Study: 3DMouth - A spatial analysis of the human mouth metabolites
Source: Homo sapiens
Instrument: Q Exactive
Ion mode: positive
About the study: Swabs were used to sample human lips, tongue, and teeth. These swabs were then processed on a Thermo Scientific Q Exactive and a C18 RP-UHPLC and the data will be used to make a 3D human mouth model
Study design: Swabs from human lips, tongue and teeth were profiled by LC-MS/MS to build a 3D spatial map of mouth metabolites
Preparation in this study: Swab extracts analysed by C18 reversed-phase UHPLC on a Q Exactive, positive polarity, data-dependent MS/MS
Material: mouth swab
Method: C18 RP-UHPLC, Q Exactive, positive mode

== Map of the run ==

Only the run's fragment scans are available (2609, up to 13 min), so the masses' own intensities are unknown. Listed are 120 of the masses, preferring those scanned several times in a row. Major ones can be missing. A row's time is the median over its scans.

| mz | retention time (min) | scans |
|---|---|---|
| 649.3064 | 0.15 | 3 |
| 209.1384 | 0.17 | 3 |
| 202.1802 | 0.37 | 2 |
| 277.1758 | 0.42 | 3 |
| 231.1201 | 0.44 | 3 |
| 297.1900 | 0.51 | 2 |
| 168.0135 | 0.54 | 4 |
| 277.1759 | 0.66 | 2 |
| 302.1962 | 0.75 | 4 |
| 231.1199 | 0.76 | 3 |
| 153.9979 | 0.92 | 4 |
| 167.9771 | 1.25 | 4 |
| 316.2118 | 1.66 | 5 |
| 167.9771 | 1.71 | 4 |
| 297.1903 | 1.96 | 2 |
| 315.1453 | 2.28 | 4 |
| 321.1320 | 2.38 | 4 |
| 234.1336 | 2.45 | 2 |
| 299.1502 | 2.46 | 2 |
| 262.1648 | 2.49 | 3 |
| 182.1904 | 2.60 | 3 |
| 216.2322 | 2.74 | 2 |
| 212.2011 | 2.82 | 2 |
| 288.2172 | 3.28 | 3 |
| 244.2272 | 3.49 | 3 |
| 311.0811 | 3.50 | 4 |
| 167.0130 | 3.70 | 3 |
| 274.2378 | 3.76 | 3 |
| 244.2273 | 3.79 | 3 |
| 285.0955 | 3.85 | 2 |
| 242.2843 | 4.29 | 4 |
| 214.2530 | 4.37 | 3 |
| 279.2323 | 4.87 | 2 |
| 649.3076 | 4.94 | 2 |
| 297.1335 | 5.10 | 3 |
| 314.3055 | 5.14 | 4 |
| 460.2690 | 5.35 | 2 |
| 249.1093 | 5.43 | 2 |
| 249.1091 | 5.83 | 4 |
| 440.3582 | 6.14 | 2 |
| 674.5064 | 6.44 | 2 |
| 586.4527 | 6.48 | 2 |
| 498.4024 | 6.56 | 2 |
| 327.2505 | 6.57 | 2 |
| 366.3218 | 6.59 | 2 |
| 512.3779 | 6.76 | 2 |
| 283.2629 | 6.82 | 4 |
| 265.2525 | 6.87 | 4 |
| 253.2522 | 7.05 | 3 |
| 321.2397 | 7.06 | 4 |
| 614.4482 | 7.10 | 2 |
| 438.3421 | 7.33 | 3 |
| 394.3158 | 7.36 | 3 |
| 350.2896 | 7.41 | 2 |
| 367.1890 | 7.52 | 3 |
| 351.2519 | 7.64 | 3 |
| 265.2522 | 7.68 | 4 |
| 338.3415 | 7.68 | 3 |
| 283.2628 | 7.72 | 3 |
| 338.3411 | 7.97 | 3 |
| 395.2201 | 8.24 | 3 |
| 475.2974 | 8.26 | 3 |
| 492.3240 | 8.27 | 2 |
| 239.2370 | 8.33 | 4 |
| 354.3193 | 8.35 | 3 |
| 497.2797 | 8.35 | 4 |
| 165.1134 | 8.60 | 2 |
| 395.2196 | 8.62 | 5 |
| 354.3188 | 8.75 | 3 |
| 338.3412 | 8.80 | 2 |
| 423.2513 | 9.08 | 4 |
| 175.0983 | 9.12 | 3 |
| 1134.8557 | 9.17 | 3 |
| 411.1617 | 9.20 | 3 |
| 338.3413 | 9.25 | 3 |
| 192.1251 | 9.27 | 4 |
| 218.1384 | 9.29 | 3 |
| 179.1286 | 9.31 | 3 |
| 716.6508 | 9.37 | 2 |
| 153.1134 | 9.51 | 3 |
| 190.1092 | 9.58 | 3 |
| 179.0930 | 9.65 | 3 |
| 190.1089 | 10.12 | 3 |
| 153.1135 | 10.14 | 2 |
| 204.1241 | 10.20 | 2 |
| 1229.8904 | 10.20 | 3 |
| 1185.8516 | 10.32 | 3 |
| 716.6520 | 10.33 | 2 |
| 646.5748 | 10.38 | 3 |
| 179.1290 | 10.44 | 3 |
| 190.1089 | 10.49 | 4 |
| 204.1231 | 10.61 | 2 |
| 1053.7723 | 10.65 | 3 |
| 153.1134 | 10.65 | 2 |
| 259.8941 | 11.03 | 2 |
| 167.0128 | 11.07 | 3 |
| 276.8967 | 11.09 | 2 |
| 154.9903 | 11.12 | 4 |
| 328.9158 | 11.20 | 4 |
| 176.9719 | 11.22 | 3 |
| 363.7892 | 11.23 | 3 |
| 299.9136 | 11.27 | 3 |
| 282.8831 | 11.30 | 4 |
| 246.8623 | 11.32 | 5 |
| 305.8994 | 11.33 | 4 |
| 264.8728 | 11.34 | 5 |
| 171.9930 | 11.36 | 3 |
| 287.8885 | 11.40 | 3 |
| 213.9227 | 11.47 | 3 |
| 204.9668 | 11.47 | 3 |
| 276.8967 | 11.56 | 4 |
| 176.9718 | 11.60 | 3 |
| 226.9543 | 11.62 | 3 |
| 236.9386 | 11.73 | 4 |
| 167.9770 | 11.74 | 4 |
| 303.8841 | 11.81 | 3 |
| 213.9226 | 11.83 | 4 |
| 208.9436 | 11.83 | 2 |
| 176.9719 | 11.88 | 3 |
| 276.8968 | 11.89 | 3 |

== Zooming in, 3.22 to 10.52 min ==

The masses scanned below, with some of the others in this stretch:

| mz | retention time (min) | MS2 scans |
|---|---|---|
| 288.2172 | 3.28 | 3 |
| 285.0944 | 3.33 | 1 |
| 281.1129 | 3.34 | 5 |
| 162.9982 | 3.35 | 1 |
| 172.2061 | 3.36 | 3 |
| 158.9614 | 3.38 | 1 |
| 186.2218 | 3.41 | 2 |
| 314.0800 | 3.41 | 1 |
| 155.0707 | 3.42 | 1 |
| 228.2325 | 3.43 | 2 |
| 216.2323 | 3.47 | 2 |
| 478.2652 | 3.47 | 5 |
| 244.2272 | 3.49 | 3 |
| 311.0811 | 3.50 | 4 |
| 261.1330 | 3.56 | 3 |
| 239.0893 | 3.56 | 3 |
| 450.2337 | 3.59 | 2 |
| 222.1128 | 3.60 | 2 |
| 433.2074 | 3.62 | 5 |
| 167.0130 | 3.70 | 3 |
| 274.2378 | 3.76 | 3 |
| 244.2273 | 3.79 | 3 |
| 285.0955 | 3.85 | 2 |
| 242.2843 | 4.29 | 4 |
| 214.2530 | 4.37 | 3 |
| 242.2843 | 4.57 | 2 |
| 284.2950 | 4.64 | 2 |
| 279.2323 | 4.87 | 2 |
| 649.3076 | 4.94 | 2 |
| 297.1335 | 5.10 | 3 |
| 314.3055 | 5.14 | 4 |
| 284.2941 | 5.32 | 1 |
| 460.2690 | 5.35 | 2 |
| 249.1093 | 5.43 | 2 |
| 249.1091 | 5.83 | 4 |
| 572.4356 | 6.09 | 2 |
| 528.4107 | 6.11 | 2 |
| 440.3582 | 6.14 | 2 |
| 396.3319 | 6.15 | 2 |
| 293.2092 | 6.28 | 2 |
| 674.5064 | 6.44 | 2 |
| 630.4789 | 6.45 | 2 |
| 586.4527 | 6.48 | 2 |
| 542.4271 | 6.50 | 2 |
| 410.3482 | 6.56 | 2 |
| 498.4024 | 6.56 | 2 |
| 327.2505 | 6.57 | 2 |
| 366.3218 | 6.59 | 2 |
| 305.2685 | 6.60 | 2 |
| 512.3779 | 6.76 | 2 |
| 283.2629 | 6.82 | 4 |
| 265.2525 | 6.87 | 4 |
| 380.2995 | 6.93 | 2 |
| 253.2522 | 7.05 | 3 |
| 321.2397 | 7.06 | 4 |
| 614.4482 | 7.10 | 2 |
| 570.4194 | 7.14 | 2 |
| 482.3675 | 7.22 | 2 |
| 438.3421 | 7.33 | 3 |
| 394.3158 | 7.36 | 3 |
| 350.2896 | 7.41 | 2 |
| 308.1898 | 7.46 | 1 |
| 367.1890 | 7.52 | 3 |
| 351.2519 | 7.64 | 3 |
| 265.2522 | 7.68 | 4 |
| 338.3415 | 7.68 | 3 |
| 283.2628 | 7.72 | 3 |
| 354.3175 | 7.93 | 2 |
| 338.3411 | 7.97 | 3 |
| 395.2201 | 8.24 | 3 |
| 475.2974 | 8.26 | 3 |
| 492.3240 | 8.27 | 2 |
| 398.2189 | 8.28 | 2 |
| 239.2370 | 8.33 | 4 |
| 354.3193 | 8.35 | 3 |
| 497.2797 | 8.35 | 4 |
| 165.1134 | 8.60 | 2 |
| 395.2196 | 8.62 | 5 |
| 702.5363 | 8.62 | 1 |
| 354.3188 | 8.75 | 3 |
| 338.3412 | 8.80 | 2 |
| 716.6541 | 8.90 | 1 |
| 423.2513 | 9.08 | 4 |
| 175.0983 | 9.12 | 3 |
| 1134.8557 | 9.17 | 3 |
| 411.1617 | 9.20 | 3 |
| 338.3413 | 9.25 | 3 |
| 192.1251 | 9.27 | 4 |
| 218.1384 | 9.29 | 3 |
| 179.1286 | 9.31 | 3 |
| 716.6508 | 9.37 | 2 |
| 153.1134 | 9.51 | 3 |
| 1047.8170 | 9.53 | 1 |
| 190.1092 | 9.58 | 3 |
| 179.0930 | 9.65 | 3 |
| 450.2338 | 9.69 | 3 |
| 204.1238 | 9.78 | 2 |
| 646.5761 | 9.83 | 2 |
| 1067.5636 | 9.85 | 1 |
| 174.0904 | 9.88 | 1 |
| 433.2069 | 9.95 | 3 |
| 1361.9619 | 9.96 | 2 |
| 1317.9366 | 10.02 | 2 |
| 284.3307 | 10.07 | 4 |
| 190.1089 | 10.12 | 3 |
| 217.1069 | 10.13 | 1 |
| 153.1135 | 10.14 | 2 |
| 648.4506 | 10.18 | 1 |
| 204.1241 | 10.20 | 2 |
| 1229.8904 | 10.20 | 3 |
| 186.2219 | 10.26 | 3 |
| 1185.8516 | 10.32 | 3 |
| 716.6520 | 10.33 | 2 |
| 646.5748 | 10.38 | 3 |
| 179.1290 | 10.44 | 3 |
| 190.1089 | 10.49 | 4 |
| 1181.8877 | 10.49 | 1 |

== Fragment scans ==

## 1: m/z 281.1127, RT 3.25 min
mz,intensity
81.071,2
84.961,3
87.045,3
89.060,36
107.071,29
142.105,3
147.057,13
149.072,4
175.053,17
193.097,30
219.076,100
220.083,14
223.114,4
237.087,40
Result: Ion formula probably C13H17N2O5+. A better scan would help confirm this.
Candidates for C13H18N2O6 [M+H-H2O]+, with the chance of each: Cc1ccc(NC(=O)OCCO)cc1NC(=O)OCCO 0.21; none of these 0.79
Annotated peaks: 237.087: C11H13N2O4+ (loss of C2H4O); 219.076: C11H11N2O3+ (loss of C2H6O2); 193.097: C10H13N2O2+ (loss of C3H4O3); 175.053: C9H7N2O2+; 149.072: C8H9N2O+; 147.057: C8H7N2O+; 107.071: C4H11O3+; 89.060: C4H9O2+

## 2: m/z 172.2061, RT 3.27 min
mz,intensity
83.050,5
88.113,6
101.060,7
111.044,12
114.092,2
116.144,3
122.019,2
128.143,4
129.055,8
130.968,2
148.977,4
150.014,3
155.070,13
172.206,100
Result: Ion formula probably C11H26N+. The call may need more than this one scan.

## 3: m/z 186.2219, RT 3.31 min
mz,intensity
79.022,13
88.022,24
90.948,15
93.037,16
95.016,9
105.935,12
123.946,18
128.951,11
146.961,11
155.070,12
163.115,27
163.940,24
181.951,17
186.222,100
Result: Ion formula probably C12H28N+. Possibly formed in the source. Much of the strong signal is not assigned to this ion.

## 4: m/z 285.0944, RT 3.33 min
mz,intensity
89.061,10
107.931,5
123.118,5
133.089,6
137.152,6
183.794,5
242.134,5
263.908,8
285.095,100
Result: Ion formula probably C11H18NaO7+. Another ion of the same compound would help confirm this.

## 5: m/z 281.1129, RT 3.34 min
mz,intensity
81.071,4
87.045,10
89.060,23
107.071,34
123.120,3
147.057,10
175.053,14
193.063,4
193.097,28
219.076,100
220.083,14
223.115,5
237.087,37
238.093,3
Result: Fragments with one fitting formula: 107.071 C4H11O3+, 89.060 C4H9O2+, 87.045 C4H7O2+. Candidate ion formulas, none certain: C13H17N2O5+ 0.18. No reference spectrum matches.

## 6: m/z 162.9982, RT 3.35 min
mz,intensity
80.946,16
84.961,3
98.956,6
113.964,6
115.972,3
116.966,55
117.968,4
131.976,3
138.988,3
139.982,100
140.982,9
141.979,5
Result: Likely inorganic or metal-containing ion.

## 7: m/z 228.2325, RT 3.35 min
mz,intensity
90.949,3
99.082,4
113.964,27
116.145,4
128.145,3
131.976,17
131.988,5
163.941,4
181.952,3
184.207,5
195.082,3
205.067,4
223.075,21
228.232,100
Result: Ion formula C14H30NO+; adduct and structure open. A better scan would help confirm this.

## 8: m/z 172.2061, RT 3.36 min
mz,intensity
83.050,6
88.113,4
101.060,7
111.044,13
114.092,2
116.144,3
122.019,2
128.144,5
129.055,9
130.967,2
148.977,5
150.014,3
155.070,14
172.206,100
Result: Ion formula probably C11H26N+. The call may need more than this one scan.

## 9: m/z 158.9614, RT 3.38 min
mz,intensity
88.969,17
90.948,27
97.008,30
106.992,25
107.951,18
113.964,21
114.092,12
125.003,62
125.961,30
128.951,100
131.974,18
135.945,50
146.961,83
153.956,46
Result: Likely salt cluster ion.

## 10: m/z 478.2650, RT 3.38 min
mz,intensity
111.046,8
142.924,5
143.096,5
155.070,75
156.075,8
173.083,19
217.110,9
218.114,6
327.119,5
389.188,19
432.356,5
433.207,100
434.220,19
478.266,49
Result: Ion formula probably C22H40NO10+. Another ion of the same compound would help confirm this.
Annotated peaks: 478.266: C22H40NO10+ (precursor); 433.207: C20H33O10+ (loss of C2H7N); 217.110: C10H17O5+; 173.083: C8H13O4+; 155.070: C8H11O3+; 111.046: C6H7O2+

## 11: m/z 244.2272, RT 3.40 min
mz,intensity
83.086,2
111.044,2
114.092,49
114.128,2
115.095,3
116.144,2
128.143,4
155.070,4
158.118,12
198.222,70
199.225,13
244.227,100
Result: Ion C14H30NO2+, likely [M+H]+ of C14H29NO2; structure open. Likely class: Carboxylic acids and derivatives. A better scan would help confirm this.
Annotated peaks: 244.227: C14H30NO2+ (precursor); 198.222: C13H28N+ (loss of CH2O2); 158.118: C8H16NO2+ (loss of C6H14); 128.143: C8H18N+; 114.092: C6H12NO+

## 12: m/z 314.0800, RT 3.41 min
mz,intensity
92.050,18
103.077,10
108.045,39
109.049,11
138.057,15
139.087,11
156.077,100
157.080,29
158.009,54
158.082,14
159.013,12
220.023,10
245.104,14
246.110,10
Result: Fragments with one fitting formula: 138.057 C7H8NO2+, 103.077 C5H11O2+, 92.050 C6H6N+. Candidate ion formulas, none certain: C12H16N3O5S+ 0.10. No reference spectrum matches.

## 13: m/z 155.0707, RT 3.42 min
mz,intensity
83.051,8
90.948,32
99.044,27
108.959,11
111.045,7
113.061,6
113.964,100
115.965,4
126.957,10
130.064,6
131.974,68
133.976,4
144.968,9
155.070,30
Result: Ion formula C8H11O3+; adduct and structure open. Possibly formed in the source. Much of the strong signal is not assigned to this ion.

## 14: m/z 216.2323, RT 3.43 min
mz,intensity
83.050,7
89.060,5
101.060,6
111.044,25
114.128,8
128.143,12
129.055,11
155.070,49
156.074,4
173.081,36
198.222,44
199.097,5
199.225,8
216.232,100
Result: Neutral losses: H2O to 198.222. Fragments with one fitting formula: 128.143 C8H18N+, 114.128 C7H16N+. No confident formula. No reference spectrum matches.

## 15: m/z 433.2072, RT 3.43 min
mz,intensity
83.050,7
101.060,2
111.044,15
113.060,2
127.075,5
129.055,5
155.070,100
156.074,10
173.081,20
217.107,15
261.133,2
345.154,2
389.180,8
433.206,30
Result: Tentatively 1,4,7,14,17,20-hexaoxacyclohexacosane-8,13,21,26-tetrone, O=C1CCCCC(=O)OCCOCCOC(=O)CCCCC(=O)OCCOCCO1 (C20H32O10, [M+H]+). Likely class: Carboxylic acids and derivatives.
Candidates for C20H32O10 [M+H]+, with the chance of each: 1,4,7,14,17,20-hexaoxacyclohexacosane-8,13,21,26-tetrone, O=C1CCCCC(=O)OCCOCCOC(=O)CCCCC(=O)OCCOCCO1 0.67; none of these 0.33
Annotated peaks: 433.206: C20H33O10+ (precursor); 389.180: C18H29O9+ (loss of C2H4O); 217.107: C10H17O5+; 173.081: C8H13O4+; 155.070: C8H11O3+; 129.055: C6H9O3+; 127.075: C7H11O2+; 111.044: C6H7O2+; 83.050: C5H7O+

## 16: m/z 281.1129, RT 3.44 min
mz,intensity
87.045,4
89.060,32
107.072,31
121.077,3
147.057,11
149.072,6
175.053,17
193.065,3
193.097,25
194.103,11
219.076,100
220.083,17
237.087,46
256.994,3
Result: Fragments with one fitting formula: 89.060 C4H9O2+. Candidate ion formulas, none certain: C13H17N2O5+ 0.33. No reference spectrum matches.

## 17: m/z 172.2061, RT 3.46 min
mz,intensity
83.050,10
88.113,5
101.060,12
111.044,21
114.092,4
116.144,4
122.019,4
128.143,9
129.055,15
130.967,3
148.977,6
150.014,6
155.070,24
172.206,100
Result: Ion formula probably C11H26N+. The call may need more than this one scan.

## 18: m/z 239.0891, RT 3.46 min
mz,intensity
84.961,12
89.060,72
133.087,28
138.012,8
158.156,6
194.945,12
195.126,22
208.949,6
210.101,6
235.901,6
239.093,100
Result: Fragments with one fitting formula: 89.060 C4H9O2+. No confident formula. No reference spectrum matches.

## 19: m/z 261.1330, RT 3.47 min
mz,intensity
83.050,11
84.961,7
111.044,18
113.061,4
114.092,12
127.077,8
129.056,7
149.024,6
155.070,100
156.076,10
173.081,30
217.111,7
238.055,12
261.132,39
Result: Probably not a sample metabolite as such: magnesium adduct ion, MgC12H19N3O2+.

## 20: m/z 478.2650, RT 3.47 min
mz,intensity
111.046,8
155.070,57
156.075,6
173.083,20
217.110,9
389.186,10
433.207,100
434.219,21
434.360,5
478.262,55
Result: Neutral losses: C2H7N to 433.207. Fragments with one fitting formula: 111.046 C6H7O2+. Candidate ion formulas, none certain: C22H40NO10+ 0.40. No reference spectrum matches.

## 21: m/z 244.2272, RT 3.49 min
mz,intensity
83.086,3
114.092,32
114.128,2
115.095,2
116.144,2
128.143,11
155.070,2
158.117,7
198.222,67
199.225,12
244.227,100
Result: Ion C14H30NO2+, likely [M+H]+ of C14H29NO2; structure open. Likely class: Carboxylic acids and derivatives. A better scan would help confirm this.
Annotated peaks: 244.227: C14H30NO2+ (precursor); 198.222: C13H28N+ (loss of CH2O2); 158.117: C8H16NO2+ (loss of C6H14); 128.143: C8H18N+; 114.092: C6H12NO+; 83.086: C6H11+

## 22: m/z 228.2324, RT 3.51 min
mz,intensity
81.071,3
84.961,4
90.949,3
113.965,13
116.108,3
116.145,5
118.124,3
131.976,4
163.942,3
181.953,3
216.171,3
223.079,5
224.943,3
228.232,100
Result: Ion formula probably C14H30NO+. A better scan would help confirm this.

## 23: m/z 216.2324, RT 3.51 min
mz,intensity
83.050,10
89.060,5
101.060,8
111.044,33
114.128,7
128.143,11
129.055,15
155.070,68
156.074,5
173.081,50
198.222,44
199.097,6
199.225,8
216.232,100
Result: Neutral losses: H2O to 198.222. Fragments with one fitting formula: 128.143 C8H18N+, 114.128 C7H16N+. No confident formula. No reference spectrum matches.

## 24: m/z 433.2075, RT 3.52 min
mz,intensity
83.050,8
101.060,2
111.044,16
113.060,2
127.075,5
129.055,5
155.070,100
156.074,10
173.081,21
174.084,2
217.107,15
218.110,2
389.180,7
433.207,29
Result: Tentatively 1,4,7,14,17,20-hexaoxacyclohexacosane-8,13,21,26-tetrone, O=C1CCCCC(=O)OCCOCCOC(=O)CCCCC(=O)OCCOCCO1 (C20H32O10, [M+H]+). Likely class: Carboxylic acids and derivatives.
Candidates for C20H32O10 [M+H]+, with the chance of each: 1,4,7,14,17,20-hexaoxacyclohexacosane-8,13,21,26-tetrone, O=C1CCCCC(=O)OCCOCCOC(=O)CCCCC(=O)OCCOCCO1 0.67; none of these 0.33
Annotated peaks: 433.207: C20H33O10+ (precursor); 389.180: C18H29O9+ (loss of C2H4O); 217.107: C10H17O5+; 173.081: C8H13O4+; 155.070: C8H11O3+; 129.055: C6H9O3+; 127.075: C7H11O2+; 111.044: C6H7O2+; 83.050: C5H7O+

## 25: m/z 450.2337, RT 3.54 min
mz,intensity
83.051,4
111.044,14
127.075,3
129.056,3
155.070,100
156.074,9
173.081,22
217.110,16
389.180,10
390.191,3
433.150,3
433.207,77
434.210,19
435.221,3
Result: [M+NH4]+ of C20H32O10, probably 1,4,7,14,17,20-hexaoxacyclohexacosane-8,13,21,26-tetrone, O=C1CCCCC(=O)OCCOCCOC(=O)CCCCC(=O)OCCOCCO1. Likely class: Carboxylic acids and derivatives.
Candidates for C20H32O10 [M+NH4]+, with the chance of each: 1,4,7,14,17,20-hexaoxacyclohexacosane-8,13,21,26-tetrone, O=C1CCCCC(=O)OCCOCCOC(=O)CCCCC(=O)OCCOCCO1 0.74; none of these 0.26
Annotated peaks: 433.207: C20H33O10+ (loss of NH3); 389.180: C18H29O9+ (loss of C2H7NO); 173.081: C8H13O4+; 155.070: C8H11O3+; 111.044: C6H7O2+; 83.051: C5H7O+

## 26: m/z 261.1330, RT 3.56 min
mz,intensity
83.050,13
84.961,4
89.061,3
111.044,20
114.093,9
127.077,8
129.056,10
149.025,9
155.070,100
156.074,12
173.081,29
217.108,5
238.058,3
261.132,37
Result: Probably not a sample metabolite as such: magnesium adduct ion, MgC12H19N3O2+.

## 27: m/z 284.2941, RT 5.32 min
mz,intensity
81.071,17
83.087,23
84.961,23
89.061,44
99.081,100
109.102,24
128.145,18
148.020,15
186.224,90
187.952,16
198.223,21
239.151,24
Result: Fragments with one fitting formula: 128.145 C8H18N+, 83.087 C6H11+, 81.071 C6H9+. No confident formula. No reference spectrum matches.

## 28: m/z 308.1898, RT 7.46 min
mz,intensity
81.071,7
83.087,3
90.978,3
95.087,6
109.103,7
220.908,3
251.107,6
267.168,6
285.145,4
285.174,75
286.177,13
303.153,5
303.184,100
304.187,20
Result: Fragments with one fitting formula: 109.103 C8H13+, 95.087 C7H11+, 81.071 C6H9+. No confident formula. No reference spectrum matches.

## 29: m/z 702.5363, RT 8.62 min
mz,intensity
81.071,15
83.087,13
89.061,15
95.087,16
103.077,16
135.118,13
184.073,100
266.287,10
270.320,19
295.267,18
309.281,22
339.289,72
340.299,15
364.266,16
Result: Fragments with one fitting formula: 135.118 C10H15+, 103.077 C5H11O2+, 95.087 C7H11+, 89.061 C4H9O2+, 83.087 C6H11+, 81.071 C6H9+. No confident formula. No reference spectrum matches.

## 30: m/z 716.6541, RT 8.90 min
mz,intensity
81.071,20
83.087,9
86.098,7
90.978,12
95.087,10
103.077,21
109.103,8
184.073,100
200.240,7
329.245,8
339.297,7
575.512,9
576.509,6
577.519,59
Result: Fragments with one fitting formula: 109.103 C8H13+, 103.077 C5H11O2+, 95.087 C7H11+, 86.098 C5H12N+, 83.087 C6H11+, 81.071 C6H9+. No confident formula. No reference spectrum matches.

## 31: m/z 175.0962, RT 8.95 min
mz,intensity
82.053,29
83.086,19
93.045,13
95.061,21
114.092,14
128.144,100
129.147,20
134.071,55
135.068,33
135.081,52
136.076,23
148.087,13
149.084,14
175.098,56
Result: Neutral losses: HCN to 148.087. Fragments with one fitting formula: 95.061 C5H7N2+, 83.086 C6H11+. No confident formula. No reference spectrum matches.

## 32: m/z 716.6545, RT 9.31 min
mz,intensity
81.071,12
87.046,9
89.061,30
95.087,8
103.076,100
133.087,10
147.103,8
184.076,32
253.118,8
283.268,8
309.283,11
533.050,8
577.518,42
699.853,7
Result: Fragments with one fitting formula: 95.087 C7H11+, 89.061 C4H9O2+, 87.046 C4H7O2+, 81.071 C6H9+. No confident formula. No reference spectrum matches.

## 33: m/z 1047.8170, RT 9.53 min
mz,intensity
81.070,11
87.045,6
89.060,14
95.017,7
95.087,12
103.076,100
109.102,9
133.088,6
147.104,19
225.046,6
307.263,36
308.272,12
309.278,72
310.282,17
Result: Fragments with one fitting formula: 109.102 C8H13+, 95.087 C7H11+, 89.060 C4H9O2+, 87.045 C4H7O2+, 81.070 C6H9+. No confident formula. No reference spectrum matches.

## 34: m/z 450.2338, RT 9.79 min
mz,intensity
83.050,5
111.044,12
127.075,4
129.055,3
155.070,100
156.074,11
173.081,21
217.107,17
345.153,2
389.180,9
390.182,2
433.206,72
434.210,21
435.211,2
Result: [M+NH4]+ of C20H32O10, probably 1,4,7,14,17,20-hexaoxacyclohexacosane-8,13,21,26-tetrone, O=C1CCCCC(=O)OCCOCCOC(=O)CCCCC(=O)OCCOCCO1. Likely class: Carboxylic acids and derivatives.
Candidates for C20H32O10 [M+NH4]+, with the chance of each: 1,4,7,14,17,20-hexaoxacyclohexacosane-8,13,21,26-tetrone, O=C1CCCCC(=O)OCCOCCOC(=O)CCCCC(=O)OCCOCCO1 0.74; none of these 0.26
Annotated peaks: 433.206: C20H33O10+ (loss of NH3); 389.180: C18H29O9+ (loss of C2H7NO); 217.107: C10H17O5+; 173.081: C8H13O4+; 155.070: C8H11O3+; 111.044: C6H7O2+; 83.050: C5H7O+

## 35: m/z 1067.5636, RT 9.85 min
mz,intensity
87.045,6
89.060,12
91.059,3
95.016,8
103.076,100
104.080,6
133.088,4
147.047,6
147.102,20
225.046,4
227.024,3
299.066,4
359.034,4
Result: Fragments with one fitting formula: 89.060 C4H9O2+, 87.045 C4H7O2+. No confident formula. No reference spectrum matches.

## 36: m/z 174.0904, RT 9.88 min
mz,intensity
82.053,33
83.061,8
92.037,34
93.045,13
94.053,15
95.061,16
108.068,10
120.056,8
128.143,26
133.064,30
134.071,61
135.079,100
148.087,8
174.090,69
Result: No confident formula. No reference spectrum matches.

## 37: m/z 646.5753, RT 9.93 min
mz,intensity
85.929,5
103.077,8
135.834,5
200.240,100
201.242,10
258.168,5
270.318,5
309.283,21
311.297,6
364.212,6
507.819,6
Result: Ion formula probably C41H76NO4+. A better scan would help confirm this. Much of the strong signal is not assigned to this ion.

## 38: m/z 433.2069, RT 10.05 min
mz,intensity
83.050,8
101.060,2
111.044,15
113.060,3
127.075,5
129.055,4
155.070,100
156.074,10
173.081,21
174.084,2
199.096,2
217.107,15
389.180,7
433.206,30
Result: Tentatively 1,4,7,14,17,20-hexaoxacyclohexacosane-8,13,21,26-tetrone, O=C1CCCCC(=O)OCCOCCOC(=O)CCCCC(=O)OCCOCCO1 (C20H32O10, [M+H]+). Likely class: Carboxylic acids and derivatives.
Candidates for C20H32O10 [M+H]+, with the chance of each: 1,4,7,14,17,20-hexaoxacyclohexacosane-8,13,21,26-tetrone, O=C1CCCCC(=O)OCCOCCOC(=O)CCCCC(=O)OCCOCCO1 0.67; none of these 0.33
Annotated peaks: 433.206: C20H33O10+ (precursor); 389.180: C18H29O9+ (loss of C2H4O); 217.107: C10H17O5+; 173.081: C8H13O4+; 155.070: C8H11O3+; 129.055: C6H9O3+; 127.075: C7H11O2+; 111.044: C6H7O2+; 83.050: C5H7O+

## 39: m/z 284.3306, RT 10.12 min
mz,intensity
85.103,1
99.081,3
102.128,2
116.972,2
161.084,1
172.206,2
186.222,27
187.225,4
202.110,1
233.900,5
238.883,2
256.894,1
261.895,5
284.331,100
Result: Ion formula probably C19H42N+. A better scan would help confirm this.
Annotated peaks: 284.331: C19H42N+ (precursor); 186.222: C12H28N+ (loss of C7H14); 172.206: C11H26N+; 102.128: C6H16N+; 85.103: C6H13+

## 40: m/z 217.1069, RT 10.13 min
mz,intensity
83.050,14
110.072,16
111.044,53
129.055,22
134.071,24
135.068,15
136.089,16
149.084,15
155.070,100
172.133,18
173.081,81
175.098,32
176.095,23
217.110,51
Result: Neutral losses: C2H2O to 175.098. No confident formula. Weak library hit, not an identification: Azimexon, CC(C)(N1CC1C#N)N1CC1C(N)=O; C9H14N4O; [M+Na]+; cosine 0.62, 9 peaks.

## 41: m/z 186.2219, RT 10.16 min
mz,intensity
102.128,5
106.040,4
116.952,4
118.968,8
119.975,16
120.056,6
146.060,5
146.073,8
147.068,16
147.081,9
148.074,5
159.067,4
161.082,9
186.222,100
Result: Ion formula probably C12H28N+. Possibly formed in the source.

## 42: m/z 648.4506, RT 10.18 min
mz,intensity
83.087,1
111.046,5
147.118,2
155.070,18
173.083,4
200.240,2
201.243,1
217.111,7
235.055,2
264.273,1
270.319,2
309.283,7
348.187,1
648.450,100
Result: Fragments with one fitting formula: 147.118 C11H15+, 111.046 C6H7O2+, 83.087 C6H11+. No confident formula. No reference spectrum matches.

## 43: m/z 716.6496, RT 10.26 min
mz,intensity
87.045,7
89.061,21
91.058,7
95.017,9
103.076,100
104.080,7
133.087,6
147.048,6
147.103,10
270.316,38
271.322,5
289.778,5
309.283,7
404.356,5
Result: Fragments with one fitting formula: 89.061 C4H9O2+, 87.045 C4H7O2+. No confident formula. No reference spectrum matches.

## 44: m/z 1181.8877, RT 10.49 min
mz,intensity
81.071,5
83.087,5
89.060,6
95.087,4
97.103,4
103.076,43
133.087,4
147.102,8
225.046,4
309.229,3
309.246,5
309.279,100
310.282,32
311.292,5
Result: Fragments with one fitting formula: 89.060 C4H9O2+, 81.071 C6H9+. No confident formula. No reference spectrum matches.

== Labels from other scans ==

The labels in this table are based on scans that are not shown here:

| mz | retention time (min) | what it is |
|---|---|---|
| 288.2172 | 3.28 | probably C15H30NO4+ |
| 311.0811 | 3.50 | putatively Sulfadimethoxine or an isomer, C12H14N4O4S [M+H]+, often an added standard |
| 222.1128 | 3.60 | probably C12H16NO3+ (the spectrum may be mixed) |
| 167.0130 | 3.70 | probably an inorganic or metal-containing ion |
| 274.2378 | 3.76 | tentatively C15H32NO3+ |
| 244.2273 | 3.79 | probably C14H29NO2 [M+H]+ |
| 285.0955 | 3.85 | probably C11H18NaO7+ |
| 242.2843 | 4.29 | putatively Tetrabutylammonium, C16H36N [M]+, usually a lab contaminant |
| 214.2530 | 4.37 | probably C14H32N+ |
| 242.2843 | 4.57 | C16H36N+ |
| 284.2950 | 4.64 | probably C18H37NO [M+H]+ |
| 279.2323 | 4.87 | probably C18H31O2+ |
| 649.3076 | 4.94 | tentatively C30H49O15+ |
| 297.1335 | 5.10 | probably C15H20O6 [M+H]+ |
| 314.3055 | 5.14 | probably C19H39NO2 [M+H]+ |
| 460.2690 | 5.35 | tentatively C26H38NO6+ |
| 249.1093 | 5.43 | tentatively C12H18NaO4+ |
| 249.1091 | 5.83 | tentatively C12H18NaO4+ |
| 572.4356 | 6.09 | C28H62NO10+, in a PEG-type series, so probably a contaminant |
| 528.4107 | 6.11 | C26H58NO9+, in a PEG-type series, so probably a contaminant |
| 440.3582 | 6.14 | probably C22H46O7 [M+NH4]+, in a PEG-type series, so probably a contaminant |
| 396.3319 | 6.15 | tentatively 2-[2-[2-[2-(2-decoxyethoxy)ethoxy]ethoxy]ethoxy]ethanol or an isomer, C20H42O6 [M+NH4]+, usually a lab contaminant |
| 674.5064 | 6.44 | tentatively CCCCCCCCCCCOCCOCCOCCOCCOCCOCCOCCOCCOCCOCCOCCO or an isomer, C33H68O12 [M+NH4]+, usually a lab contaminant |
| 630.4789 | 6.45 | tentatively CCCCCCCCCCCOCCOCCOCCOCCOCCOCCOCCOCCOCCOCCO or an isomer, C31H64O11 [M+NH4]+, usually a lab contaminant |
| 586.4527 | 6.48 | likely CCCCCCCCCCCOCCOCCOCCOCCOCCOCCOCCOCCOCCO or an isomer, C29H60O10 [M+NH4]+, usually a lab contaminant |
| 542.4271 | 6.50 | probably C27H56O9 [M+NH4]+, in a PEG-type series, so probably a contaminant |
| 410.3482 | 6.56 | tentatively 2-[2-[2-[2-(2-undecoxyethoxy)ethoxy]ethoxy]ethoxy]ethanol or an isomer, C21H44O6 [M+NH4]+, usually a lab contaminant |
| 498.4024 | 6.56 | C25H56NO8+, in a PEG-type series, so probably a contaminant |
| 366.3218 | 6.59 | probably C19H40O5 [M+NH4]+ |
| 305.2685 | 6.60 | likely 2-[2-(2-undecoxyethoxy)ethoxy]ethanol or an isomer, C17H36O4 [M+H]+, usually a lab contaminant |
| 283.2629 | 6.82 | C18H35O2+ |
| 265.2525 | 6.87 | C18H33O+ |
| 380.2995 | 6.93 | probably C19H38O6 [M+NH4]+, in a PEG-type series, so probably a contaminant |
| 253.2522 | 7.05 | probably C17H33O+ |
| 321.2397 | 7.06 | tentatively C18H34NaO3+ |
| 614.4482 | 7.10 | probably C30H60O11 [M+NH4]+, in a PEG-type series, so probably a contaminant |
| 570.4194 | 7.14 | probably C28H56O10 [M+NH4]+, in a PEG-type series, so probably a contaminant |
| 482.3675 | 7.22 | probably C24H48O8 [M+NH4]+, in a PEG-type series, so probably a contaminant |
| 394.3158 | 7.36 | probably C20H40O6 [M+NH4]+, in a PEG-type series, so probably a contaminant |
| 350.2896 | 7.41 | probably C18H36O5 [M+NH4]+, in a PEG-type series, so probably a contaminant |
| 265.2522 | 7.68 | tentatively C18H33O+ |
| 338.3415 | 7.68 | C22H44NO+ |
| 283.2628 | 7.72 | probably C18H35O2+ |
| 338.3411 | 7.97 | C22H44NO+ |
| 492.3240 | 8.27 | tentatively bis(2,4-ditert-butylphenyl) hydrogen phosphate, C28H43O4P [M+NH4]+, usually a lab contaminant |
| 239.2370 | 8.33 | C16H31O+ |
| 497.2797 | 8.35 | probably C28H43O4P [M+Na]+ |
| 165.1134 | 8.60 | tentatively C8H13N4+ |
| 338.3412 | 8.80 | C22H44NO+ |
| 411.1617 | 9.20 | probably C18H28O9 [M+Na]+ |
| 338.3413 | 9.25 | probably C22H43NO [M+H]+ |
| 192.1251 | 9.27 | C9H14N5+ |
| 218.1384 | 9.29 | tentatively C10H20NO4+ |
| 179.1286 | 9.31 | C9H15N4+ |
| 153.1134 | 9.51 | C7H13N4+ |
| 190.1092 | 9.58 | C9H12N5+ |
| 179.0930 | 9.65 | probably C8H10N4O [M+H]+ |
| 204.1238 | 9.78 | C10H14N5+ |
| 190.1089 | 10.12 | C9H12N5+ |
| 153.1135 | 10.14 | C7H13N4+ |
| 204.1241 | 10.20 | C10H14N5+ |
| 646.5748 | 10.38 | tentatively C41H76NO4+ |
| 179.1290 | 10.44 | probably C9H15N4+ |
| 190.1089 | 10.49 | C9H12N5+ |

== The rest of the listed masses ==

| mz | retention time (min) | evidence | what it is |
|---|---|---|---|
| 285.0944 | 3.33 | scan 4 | tentatively C11H18NaO7+ |
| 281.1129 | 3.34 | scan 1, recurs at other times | tentatively C13H17N2O5+ (perhaps background, or a peak's tail) |
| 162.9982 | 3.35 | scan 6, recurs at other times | probably an inorganic or metal-containing ion (perhaps background, or a peak's tail) |
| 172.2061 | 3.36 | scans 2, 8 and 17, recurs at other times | tentatively C11H26N+ (perhaps background, or a peak's tail) |
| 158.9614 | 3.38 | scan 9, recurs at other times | probably a salt cluster ion (perhaps background, or a peak's tail) |
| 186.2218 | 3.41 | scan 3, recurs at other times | tentatively C12H28N+ (the spectrum may be mixed) (perhaps background, or a peak's tail) |
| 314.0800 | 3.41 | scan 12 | unknown |
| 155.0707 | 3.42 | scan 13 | probably C8H11O3+ (the spectrum may be mixed) |
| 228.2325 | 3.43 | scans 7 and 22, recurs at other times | probably C14H30NO+ (perhaps background, or a peak's tail) |
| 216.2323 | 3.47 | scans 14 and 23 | unknown |
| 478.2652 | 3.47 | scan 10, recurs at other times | tentatively C22H40NO10+ (perhaps background, or a peak's tail) |
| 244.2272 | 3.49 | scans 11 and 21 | probably C14H29NO2 [M+H]+ |
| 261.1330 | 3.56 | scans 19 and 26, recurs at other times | probably a magnesium adduct ion (perhaps background, or a peak's tail) |
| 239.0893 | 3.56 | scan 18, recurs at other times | unknown (perhaps background, or a peak's tail) |
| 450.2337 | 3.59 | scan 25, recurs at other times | likely 1,4,7,14,17,20-hexaoxacyclohexacosane-8,13,21,26-tetrone, C20H32O10 [M+NH4]+, usually a lab contaminant (perhaps background, or a peak's tail) |
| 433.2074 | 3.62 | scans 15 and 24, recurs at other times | tentatively 1,4,7,14,17,20-hexaoxacyclohexacosane-8,13,21,26-tetrone, C20H32O10 [M+H]+, usually a lab contaminant (perhaps background, or a peak's tail) |
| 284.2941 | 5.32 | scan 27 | unknown |
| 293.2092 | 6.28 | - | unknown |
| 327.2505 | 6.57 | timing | probably [M+Na]+ of the molecule that gives 305.2685 (likely 2-[2-(2-undecoxyethoxy)ethoxy]ethanol or an isomer), usually a lab contaminant |
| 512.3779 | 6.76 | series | probably a PEG-type polymer or detergent, in a series 44.026 Da apart in neutral mass |
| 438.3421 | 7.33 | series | probably a PEG-type polymer or detergent, in a series 44.026 Da apart in neutral mass |
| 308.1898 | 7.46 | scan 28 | unknown |
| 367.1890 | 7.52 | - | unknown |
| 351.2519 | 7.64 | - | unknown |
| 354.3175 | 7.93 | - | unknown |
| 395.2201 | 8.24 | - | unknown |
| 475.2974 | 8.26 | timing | probably [M+H]+ of the molecule that gives 492.3240 (C28H43O4P), usually a lab contaminant |
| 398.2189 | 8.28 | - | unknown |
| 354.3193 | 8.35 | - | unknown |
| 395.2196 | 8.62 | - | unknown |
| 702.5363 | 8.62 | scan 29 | unknown |
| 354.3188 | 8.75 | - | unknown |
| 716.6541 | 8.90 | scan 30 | unknown |
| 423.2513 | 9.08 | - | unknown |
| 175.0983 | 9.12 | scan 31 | unknown |
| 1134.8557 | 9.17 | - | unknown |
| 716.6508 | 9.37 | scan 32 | unknown |
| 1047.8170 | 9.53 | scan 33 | unknown |
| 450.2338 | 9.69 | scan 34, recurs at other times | likely 1,4,7,14,17,20-hexaoxacyclohexacosane-8,13,21,26-tetrone, C20H32O10 [M+NH4]+, usually a lab contaminant (perhaps background, or a peak's tail) |
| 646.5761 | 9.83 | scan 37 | tentatively C41H76NO4+ (the spectrum may be mixed) |
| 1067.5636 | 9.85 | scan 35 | unknown |
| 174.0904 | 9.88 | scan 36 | unknown |
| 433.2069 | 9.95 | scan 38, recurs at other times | tentatively 1,4,7,14,17,20-hexaoxacyclohexacosane-8,13,21,26-tetrone, C20H32O10 [M+H]+, usually a lab contaminant (perhaps background, or a peak's tail) |
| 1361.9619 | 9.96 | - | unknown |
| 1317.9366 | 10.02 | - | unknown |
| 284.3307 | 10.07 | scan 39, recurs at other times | tentatively C19H42N+ (perhaps background, or a peak's tail) |
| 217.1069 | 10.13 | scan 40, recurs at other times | unknown (perhaps background, or a peak's tail) |
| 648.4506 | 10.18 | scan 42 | unknown |
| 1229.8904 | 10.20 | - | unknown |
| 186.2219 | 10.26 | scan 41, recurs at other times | tentatively C12H28N+ (perhaps background, or a peak's tail) |
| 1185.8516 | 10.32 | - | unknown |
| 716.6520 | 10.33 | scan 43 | unknown |
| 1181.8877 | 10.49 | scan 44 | unknown |

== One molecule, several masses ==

- At 6.60 min, 2 masses probably come from one molecule, likely 2-[2-(2-undecoxyethoxy)ethoxy]ethanol or an isomer (C17H36O4), usually a lab contaminant: 305.2685 [M+H]+ and 327.2505 [M+Na]+.
- At 8.27 min, 2 masses probably come from one molecule, tentatively bis(2,4-ditert-butylphenyl) hydrogen phosphate (C28H43O4P), usually a lab contaminant: 492.3240 [M+NH4]+ and 475.2974 [M+H]+.